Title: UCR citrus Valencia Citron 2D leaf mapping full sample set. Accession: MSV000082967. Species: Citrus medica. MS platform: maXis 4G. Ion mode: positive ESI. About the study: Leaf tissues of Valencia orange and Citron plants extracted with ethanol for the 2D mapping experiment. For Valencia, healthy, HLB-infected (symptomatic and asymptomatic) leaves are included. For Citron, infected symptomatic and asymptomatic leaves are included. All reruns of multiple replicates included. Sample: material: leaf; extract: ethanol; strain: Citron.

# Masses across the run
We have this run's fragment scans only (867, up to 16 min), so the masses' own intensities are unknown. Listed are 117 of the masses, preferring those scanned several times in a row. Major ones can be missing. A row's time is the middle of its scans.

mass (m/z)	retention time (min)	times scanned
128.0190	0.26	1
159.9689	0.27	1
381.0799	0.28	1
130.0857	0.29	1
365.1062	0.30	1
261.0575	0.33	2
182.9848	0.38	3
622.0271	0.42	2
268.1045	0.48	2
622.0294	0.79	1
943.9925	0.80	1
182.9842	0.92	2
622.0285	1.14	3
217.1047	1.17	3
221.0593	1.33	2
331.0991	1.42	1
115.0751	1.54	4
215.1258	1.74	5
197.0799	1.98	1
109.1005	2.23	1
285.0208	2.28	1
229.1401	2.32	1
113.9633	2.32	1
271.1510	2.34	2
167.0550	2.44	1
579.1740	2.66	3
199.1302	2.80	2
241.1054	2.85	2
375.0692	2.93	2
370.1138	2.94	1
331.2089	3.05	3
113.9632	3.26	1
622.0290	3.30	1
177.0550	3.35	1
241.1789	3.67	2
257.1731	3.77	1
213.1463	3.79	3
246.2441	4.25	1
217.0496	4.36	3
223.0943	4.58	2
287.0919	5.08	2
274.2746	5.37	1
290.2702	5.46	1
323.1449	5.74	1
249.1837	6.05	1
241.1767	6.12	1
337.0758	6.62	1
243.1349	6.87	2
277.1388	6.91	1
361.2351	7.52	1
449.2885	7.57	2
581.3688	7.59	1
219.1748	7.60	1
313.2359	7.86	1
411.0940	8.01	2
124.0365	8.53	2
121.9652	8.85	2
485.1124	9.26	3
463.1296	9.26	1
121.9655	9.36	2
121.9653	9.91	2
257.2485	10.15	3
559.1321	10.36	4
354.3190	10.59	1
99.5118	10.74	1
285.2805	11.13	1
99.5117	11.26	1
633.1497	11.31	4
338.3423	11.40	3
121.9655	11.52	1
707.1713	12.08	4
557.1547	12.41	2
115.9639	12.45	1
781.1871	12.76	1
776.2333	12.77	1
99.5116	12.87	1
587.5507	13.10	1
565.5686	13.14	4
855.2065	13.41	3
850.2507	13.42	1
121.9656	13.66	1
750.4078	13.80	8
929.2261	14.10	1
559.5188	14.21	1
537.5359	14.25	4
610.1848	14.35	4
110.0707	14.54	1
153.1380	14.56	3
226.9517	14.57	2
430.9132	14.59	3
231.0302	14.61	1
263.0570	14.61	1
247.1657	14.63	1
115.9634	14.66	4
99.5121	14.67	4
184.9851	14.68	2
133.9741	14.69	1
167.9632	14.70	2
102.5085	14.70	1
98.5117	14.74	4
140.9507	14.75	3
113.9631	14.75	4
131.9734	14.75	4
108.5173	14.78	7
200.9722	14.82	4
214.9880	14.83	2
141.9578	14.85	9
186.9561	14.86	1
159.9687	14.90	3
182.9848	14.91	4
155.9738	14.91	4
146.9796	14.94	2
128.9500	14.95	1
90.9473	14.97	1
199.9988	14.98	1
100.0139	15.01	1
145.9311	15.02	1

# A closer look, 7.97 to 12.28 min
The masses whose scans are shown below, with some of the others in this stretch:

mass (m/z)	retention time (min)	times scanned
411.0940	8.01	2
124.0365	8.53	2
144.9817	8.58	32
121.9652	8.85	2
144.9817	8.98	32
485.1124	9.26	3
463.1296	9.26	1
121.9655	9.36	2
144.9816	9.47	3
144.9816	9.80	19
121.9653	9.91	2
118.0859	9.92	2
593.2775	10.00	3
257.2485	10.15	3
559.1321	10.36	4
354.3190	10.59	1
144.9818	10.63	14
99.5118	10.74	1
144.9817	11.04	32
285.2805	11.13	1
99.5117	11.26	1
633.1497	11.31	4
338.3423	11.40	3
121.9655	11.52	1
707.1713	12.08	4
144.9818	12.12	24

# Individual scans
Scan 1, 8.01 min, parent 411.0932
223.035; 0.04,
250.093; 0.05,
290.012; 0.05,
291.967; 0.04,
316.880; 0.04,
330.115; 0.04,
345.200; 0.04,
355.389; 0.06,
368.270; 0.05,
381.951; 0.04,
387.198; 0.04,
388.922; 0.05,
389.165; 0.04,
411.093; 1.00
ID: Tentative composition C22H16N2NaO5+. This scan alone may not settle the call.

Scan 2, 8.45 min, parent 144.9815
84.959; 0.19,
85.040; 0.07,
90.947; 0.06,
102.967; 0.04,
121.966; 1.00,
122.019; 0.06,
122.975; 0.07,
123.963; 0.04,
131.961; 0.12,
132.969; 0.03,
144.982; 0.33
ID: Likely inorganic or metal-containing ion. Confidence 0.80.

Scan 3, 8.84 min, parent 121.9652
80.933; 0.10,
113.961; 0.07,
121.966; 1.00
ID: Likely inorganic or metal-containing ion. This scan alone may not settle the call. Confidence 0.76.

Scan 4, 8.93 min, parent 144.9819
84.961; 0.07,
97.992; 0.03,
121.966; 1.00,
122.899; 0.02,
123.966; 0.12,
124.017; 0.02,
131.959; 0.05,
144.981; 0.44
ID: Likely inorganic or metal-containing ion. Confidence 0.80.

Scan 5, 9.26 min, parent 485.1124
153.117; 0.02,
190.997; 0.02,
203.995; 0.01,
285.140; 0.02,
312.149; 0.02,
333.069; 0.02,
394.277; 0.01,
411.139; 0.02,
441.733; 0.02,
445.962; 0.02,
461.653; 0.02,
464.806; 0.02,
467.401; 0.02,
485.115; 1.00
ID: Tentative composition C23H21F3N2NaO3S+. Another ion of the same compound would help confirm this.

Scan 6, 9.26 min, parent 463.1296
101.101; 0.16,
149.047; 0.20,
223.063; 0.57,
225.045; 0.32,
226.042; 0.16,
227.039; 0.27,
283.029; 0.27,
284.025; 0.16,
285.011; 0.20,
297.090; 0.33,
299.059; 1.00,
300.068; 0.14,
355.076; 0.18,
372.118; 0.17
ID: Likely siloxane background ion. Confidence 0.70.

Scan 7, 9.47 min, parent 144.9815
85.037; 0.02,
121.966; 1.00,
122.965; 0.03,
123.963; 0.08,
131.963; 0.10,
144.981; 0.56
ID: Likely inorganic or metal-containing ion. Confidence 0.80.

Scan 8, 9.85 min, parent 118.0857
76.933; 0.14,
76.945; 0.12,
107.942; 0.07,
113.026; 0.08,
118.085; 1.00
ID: Tentative composition C5H12NO2+.

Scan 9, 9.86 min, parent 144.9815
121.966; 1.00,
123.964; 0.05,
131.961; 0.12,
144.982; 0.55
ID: Likely inorganic or metal-containing ion. Confidence 0.80.

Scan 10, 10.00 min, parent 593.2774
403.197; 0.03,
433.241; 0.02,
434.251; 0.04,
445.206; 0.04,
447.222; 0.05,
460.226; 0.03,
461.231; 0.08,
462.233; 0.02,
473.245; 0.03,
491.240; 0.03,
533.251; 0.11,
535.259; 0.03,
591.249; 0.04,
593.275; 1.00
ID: Tentative composition C35H37N4O5+. This scan alone may not settle the call. Confidence 0.79.
Fragment ions:
- m/z 460.226 C32H30NO2+
- m/z 533.251 C33H33N4O3+ (loss of C2H4O2)
- m/z 535.259 C34H35N2O4+ (loss of CH2N2O)
- m/z 593.275 precursor

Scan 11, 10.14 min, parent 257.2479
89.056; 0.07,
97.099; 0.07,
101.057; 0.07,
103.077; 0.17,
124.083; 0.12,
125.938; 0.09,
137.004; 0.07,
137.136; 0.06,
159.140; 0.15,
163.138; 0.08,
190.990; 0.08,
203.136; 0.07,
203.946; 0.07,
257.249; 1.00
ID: Tentative composition C16H33O2+.

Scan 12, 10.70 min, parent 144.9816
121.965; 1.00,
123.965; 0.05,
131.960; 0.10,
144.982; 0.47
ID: Likely inorganic or metal-containing ion. Confidence 0.80.

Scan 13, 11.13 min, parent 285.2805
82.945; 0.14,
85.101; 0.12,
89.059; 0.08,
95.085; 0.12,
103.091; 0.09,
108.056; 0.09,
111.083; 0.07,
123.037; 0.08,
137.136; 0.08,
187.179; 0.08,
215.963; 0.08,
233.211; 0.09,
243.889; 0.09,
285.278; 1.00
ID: Ion formula C18H37O2+; adduct and structure open. This scan alone may not settle the call.

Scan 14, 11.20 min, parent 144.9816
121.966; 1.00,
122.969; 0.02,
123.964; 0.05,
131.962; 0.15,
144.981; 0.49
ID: Likely inorganic or metal-containing ion. Confidence 0.80.

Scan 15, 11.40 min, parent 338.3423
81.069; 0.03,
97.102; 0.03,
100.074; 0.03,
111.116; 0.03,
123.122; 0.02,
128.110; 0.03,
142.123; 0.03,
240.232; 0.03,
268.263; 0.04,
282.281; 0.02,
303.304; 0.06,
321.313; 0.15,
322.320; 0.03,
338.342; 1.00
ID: A weak lead: FA 22:1 amide, C22H43NO, [M+H]+. Confidence 0.57.
Fragment ions:
- m/z 81.069 C6H9+
- m/z 97.102 C7H13+
- m/z 100.074 C5H10NO+
- m/z 111.116 C8H15+
- m/z 142.123 C8H16NO+
- m/z 240.232 C15H30NO+ (loss of C7H14)
- m/z 268.263 C17H34NO+ (loss of C5H10)
- m/z 303.304 C22H39+ (loss of H2O + NH3)
- m/z 321.313 C22H41O+ (loss of NH3)
- m/z 338.342 precursor

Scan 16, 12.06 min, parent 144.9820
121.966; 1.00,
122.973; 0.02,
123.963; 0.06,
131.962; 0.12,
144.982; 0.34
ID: Likely inorganic or metal-containing ion. Confidence 0.80.

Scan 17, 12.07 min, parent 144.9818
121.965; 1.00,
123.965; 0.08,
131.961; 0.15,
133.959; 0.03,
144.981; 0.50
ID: Likely inorganic or metal-containing ion. Confidence 0.80.

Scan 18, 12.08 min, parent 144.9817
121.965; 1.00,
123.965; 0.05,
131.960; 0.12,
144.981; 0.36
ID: Likely inorganic or metal-containing ion. Confidence 0.80.

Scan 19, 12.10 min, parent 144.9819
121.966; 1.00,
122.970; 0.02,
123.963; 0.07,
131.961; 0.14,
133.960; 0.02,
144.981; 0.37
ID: Likely inorganic or metal-containing ion. Confidence 0.80.

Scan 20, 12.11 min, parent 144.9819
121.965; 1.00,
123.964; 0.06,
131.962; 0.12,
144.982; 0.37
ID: Likely inorganic or metal-containing ion. Confidence 0.80.

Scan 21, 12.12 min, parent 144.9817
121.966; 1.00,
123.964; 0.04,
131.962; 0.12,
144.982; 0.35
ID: Likely inorganic or metal-containing ion. Confidence 0.80.

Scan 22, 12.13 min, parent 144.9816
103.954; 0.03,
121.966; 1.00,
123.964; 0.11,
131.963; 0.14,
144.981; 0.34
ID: Likely inorganic or metal-containing ion. Confidence 0.80.

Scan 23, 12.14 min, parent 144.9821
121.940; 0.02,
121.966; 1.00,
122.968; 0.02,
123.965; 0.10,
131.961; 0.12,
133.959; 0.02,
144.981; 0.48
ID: Likely inorganic or metal-containing ion. Confidence 0.80.

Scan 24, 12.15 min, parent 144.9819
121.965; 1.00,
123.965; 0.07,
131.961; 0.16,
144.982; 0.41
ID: Likely inorganic or metal-containing ion. Confidence 0.80.

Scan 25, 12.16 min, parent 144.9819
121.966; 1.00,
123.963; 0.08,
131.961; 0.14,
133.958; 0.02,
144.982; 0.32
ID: Likely inorganic or metal-containing ion. Confidence 0.80.

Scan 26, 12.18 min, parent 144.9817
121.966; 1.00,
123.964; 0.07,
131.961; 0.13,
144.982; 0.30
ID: Likely inorganic or metal-containing ion. Confidence 0.80.

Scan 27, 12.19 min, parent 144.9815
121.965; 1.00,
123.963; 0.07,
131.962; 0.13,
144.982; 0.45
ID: Likely inorganic or metal-containing ion. Confidence 0.80.

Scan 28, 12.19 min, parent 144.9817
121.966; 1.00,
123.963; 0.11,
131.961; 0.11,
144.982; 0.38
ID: Likely inorganic or metal-containing ion. Confidence 0.80.

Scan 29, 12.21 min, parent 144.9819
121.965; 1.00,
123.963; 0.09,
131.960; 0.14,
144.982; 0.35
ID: Likely inorganic or metal-containing ion. Confidence 0.80.

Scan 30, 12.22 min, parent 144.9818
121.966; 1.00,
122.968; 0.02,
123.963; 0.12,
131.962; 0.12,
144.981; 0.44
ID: Likely inorganic or metal-containing ion. Confidence 0.80.

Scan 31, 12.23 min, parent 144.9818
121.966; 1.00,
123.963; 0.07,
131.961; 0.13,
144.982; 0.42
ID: Likely inorganic or metal-containing ion. Confidence 0.80.

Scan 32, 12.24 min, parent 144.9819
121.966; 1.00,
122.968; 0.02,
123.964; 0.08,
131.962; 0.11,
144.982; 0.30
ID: Likely inorganic or metal-containing ion. Confidence 0.80.

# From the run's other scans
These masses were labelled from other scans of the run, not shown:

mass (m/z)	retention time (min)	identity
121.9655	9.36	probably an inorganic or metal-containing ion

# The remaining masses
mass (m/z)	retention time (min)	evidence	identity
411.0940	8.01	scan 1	tentatively C22H16N2NaO5+
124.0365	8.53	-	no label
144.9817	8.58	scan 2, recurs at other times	probably an inorganic or metal-containing ion (perhaps background, or a peak's tail)
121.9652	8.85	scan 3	probably an inorganic or metal-containing ion
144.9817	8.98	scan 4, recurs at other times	probably an inorganic or metal-containing ion (perhaps background, or a peak's tail)
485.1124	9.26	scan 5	tentatively C23H21F3N2NaO3S+
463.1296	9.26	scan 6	probably a siloxane background ion
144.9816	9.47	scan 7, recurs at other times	probably an inorganic or metal-containing ion (perhaps background, or a peak's tail)
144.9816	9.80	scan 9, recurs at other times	probably an inorganic or metal-containing ion (perhaps background, or a peak's tail)
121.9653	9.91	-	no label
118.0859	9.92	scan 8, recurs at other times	tentatively C5H12NO2+ (perhaps background, or a peak's tail)
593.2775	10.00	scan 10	tentatively C35H37N4O5+
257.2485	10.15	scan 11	tentatively C16H33O2+
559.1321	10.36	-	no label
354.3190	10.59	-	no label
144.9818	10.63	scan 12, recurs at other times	probably an inorganic or metal-containing ion (perhaps background, or a peak's tail)
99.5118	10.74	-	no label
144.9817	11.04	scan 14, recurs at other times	probably an inorganic or metal-containing ion (perhaps background, or a peak's tail)
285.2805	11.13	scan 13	probably C18H37O2+
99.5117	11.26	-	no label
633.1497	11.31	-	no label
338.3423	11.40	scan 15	tentatively FA 22:1 amide, C22H43NO [M+H]+, usually a lab contaminant
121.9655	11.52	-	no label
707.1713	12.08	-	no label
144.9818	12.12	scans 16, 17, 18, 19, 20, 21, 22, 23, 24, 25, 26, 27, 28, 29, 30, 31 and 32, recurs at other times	probably an inorganic or metal-containing ion (perhaps background, or a peak's tail)